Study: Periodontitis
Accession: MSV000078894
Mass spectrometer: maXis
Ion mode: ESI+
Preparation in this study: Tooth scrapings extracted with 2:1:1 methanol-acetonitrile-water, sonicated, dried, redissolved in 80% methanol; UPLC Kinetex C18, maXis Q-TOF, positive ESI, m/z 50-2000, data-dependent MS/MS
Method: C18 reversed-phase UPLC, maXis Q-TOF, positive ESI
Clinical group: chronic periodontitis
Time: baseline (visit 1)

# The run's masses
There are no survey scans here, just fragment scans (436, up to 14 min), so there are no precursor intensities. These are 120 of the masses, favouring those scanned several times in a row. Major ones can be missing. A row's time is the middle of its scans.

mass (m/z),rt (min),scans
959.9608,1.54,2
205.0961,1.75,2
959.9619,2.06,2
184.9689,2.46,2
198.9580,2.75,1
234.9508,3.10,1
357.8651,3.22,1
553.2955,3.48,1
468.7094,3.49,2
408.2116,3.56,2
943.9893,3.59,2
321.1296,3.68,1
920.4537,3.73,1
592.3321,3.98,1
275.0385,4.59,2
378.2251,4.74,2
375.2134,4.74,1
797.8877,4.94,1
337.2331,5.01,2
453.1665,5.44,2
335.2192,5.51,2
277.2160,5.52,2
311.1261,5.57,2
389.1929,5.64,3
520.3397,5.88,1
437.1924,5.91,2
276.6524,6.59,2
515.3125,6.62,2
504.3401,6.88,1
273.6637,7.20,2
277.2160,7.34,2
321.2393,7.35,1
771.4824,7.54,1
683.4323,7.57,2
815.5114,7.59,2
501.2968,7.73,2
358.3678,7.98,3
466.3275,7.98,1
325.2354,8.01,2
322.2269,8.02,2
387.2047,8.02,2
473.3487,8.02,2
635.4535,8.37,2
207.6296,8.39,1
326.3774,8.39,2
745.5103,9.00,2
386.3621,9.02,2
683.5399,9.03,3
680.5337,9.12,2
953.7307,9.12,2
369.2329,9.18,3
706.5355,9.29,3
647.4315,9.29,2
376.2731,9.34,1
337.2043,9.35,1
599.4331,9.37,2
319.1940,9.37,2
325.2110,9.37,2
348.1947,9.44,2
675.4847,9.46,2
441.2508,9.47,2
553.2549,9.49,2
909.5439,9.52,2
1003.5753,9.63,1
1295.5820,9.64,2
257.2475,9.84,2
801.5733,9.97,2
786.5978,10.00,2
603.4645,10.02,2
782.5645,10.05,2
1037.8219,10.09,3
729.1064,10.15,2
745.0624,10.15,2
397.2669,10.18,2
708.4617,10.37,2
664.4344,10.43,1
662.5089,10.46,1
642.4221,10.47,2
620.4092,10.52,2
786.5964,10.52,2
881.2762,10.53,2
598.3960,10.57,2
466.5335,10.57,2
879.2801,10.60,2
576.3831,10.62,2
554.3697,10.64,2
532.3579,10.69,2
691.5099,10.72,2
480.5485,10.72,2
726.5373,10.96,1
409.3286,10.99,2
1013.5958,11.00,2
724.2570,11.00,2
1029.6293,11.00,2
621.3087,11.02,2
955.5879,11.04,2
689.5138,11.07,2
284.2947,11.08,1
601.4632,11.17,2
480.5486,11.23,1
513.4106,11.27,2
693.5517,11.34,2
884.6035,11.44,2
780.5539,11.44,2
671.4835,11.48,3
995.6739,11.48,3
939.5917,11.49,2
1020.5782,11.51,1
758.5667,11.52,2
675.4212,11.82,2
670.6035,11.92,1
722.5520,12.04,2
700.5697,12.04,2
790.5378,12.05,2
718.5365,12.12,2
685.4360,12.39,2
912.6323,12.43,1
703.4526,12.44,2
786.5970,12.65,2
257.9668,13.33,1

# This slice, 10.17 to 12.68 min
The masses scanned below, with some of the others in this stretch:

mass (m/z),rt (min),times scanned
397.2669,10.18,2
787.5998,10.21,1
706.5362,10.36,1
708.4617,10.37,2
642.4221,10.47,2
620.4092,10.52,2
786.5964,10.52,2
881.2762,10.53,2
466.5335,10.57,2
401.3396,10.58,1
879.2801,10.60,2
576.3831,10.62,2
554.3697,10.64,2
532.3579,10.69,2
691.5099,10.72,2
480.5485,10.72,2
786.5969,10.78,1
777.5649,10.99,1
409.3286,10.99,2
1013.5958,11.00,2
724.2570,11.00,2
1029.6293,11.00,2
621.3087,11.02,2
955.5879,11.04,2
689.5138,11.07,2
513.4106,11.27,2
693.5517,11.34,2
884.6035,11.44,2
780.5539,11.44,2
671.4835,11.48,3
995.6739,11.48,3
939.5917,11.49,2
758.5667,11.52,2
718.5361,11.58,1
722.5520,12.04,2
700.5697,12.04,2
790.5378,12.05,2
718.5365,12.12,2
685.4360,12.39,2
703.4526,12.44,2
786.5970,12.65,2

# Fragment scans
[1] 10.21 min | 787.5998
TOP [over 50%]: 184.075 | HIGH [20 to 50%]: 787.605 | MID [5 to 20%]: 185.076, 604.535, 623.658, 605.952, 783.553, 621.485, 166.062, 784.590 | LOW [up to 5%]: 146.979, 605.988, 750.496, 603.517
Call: C43H84N2O8P+; most likely C43H80NO8P as [M+NH4]+. No structure assigned.
Peaks: 787.605: C43H84N2O8P+ (precursor); 604.535: C38H70NO4+; 166.062: C5H13NO3P+

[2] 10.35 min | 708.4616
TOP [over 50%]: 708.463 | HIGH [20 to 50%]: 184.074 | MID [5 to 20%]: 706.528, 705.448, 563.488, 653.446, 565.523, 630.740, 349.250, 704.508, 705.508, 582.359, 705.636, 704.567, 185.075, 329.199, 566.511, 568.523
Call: Ion formula probably C39H67NO8P+.

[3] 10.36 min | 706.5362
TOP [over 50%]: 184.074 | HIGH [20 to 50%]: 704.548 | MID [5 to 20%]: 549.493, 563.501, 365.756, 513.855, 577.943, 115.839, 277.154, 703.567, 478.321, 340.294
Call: Level 3: PC 30:0 | C38H76NO8P | [M+H]+.
Peaks: 549.493: C35H65O4+; 277.154: C13H26O4P+; 184.074: C5H15NO4P+

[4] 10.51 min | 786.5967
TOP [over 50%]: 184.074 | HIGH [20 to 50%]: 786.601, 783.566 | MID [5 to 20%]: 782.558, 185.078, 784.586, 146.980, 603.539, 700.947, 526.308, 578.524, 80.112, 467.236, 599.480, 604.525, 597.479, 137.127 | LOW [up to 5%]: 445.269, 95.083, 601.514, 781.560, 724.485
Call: Composition C44H85NO8P+; not identified further. Likely class: Glycerophospholipids.
Peaks: 786.601: C44H85NO8P+ (precursor); 603.539: C39H71O4+; 601.514: C39H69O4+; 599.480: C35H68O5P+; 578.524: C33H73NO4P+; 184.074: C5H15NO4P+

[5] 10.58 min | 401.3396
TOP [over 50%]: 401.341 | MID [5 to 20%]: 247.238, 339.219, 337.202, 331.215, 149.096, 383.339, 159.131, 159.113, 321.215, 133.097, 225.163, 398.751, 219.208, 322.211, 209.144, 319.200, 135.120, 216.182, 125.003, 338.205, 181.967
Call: Ion formula probably C27H45O2+. A better scan would help confirm this.

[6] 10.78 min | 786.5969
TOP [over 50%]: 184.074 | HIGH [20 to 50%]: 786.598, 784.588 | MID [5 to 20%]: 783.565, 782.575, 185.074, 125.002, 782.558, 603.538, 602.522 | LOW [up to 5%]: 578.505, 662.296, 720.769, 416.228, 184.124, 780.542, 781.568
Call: PC 36:2, C44H84NO8P, [M+H]+; phosphatidylcholine by its class-specific fragments. Sum composition; the individual chains are not resolved.
Peaks: 786.598: C44H85NO8P+ (precursor); 603.538: C39H71O4+

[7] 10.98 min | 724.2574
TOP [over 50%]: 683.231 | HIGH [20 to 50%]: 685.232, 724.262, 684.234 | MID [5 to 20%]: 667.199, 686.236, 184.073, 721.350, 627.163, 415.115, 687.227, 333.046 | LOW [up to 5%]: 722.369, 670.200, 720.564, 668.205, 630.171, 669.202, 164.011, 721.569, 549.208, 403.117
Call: Ranked ion formulas (unconfirmed): C35H43NNaO14+, score 0.09.

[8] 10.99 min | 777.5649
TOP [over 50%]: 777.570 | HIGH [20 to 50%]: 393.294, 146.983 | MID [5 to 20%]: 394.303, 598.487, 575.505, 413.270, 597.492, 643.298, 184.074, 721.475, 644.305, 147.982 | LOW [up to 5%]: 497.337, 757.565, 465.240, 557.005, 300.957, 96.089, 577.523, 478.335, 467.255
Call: Mass differences fit HF to 757.565.

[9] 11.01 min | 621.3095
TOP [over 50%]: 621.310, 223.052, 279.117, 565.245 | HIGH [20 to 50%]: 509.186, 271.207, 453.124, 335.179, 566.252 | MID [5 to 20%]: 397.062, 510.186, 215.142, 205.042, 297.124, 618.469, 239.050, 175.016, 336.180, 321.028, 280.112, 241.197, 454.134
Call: C33H51O7P2+; most likely C33H50O7P2 as [M+H]+. No structure assigned.
Peaks: 621.310: C33H51O7P2+ (precursor); 565.245: C29H43O7P2+ loss of C4H8; 509.186: C25H35O7P2+; 453.124: C21H27O7P2+; 397.062: C17H19O7P2+; 297.124: C15H22O4P+; 271.207: C19H27O+; 241.197: C18H25+; 215.142: C15H19O+; 175.016: C6H8O4P+
Candidates for C33H50O7P2 [M+H]+, with the chance of each: 0.11 CC(C)(C)c1ccc(OP2OCC3(CO2)COP(=O)(Oc2ccc(C(C)(C)C)cc2C(C)(C)C)OC3)c(C(C)(C)C)c1; 0.89 other

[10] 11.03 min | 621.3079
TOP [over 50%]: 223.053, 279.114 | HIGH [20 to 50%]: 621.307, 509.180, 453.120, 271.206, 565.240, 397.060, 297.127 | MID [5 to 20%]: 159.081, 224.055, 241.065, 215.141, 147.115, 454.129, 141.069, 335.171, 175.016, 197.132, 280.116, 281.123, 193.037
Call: C33H51O7P2+; most likely C33H50O7P2 as [M+H]+. No structure assigned. Likely class: Benzene and substituted derivatives.
Peaks: 621.307: C33H51O7P2+ (precursor); 453.120: C21H27O7P2+; 397.060: C17H19O7P2+; 271.206: C19H27O+; 215.141: C15H19O+; 193.037: C3H15O5P2+; 175.016: C6H8O4P+; 159.081: C11H11O+

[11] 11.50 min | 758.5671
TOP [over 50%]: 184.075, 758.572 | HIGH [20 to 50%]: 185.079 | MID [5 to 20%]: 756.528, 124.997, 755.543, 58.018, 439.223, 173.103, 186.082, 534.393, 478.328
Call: PC 34:2, C42H80NO8P, [M+H]+; phosphatidylcholine by its class-specific fragments. Only the total of carbons and double bonds is known.
Peaks: 758.572: C42H81NO8P+ (precursor); 534.393: C28H57NO6P+; 478.328: C24H49NO6P+

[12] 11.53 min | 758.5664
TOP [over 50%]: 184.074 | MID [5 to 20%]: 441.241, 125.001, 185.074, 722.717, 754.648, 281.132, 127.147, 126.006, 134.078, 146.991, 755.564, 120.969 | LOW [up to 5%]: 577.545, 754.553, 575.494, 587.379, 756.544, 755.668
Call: Fragments are those of a phosphatidylcholine. Mass fits PC 34:2, C42H80NO8P, as [M+H]+.
Peaks: 127.147: C9H19+; 125.001: C2H6O4P+; 120.969: C2H2O4P+

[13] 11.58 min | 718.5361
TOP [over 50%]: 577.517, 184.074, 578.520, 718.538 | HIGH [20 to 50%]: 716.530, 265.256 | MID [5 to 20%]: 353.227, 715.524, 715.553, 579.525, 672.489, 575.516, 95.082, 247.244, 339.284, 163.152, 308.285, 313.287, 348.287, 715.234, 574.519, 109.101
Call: Composition C39H77NO8P+; not identified further. Likely class: Glycerophospholipids.
Peaks: 718.538: C39H77NO8P+ (precursor); 577.517: C37H69O4+; 575.516: C34H72O4P+; 313.287: C23H37+; 265.256: C18H33O+; 247.244: C18H31+; 109.101: C8H13+

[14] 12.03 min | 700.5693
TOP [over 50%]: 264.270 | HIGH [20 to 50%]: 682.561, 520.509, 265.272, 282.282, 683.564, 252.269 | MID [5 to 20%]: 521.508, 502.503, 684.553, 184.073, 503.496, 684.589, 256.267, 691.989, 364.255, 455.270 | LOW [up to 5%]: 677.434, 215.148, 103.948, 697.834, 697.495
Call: Level 3: HexCer 18:1;O2/16:0 | C40H77NO8 | [M+H]+.
Peaks: 682.561: C40H76NO7+ loss of H2O; 521.508: C38H65+; 520.509: C34H66NO2+; 502.503: C34H64NO+; 282.282: C18H36NO+; 264.270: C18H34N+; 252.269: C17H34N+

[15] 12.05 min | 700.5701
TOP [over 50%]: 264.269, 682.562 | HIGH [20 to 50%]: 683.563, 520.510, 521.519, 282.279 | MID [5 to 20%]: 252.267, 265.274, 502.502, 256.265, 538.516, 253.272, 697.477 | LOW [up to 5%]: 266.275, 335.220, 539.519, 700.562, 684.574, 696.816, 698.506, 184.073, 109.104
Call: Lipid: HexCer 18:1;O2/16:0 (C40H77NO8, [M+H]+). Double-bond positions are not determined.
Peaks: 682.562: C40H76NO7+ loss of H2O; 539.519: C38H67O+; 538.516: C34H68NO3+; 520.510: C34H66NO2+; 502.502: C34H64NO+; 335.220: C20H31O4+; 282.279: C18H36NO+; 264.269: C18H34N+; 256.265: C16H34NO+; 252.267: C17H34N+

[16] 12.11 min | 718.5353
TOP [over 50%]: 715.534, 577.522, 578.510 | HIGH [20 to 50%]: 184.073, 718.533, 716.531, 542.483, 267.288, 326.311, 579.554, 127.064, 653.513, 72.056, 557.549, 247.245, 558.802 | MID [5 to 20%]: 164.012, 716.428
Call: Ion formula probably C39H77NO8P+.
Peaks: 653.513: C35H74O8P+ loss of C4H3N; 577.522: C37H69O4+; 247.245: C18H31+; 184.073: C5H15NO4P+

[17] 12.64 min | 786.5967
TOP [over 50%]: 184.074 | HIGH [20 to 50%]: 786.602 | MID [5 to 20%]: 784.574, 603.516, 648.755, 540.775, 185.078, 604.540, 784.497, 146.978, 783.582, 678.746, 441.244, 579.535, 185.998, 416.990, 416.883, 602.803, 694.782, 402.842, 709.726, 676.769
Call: C44H85NO8P+; most likely C44H85NO8P as [M]+. No structure assigned. Likely class: Glycerophospholipids.
Peaks: 786.602: C44H85NO8P+ (precursor); 579.535: C37H71O4+; 184.074: C5H15NO4P+

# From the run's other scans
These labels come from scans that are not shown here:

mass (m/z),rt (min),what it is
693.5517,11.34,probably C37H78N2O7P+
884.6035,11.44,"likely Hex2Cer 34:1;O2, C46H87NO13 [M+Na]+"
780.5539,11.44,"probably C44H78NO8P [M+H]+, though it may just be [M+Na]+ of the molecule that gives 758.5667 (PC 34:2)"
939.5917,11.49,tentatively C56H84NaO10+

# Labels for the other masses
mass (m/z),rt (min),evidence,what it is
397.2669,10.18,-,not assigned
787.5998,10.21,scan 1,probably C43H80NO8P [M+NH4]+
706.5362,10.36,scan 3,"PC 30:0, C38H76NO8P [M+H]+"
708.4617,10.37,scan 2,"tentatively C39H67NO8P+, in a PEG-type series, so probably a contaminant"
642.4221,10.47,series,"likely a PEG-type polymer or detergent, one of a series 44.026 Da apart in neutral mass"
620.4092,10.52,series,"likely a PEG-type polymer or detergent, one of a series 44.026 Da apart in neutral mass"
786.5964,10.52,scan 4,C44H85NO8P+
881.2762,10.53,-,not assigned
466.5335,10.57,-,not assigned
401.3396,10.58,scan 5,tentatively C27H45O2+
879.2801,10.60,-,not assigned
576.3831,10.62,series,"likely a PEG-type polymer or detergent, one of a series 44.026 Da apart in neutral mass"
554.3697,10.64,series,"likely a PEG-type polymer or detergent, one of a series 44.026 Da apart in neutral mass"
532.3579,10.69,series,"likely a PEG-type polymer or detergent, one of a series 44.026 Da apart in neutral mass"
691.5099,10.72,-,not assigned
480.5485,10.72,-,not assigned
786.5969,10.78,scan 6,"PC 36:2, C44H84NO8P [M+H]+"
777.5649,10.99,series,"likely a PEG-type polymer or detergent, one of a series 44.026 Da apart in neutral mass"
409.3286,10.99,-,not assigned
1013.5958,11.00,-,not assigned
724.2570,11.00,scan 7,not assigned
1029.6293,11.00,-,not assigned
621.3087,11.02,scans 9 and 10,probably C33H50O7P2 [M+H]+
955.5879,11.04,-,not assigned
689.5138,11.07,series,"likely a PEG-type polymer or detergent, one of a series 44.026 Da apart in neutral mass"
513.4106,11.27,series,"likely a PEG-type polymer or detergent, one of a series 44.026 Da apart in neutral mass"
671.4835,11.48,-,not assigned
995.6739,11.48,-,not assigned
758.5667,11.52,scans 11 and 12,"PC 34:2, C42H80NO8P [M+H]+"
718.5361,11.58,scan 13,C39H77NO8P+
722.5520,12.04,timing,probably [M+Na]+ of the molecule that gives 700.5697 (HexCer 18:1;O2/16:0)
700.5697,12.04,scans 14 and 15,"HexCer 18:1;O2/16:0, C40H77NO8 [M+H]+"
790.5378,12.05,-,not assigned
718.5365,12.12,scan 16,tentatively C39H77NO8P+
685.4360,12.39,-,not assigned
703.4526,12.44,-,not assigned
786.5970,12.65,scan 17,probably C44H85NO8P [M]+

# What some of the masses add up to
- At 12.04 min, 2 masses probably come from one molecule, HexCer 18:1;O2/16:0 (C40H77NO8): 700.5697 [M+H]+ and 722.5520 [M+Na]+.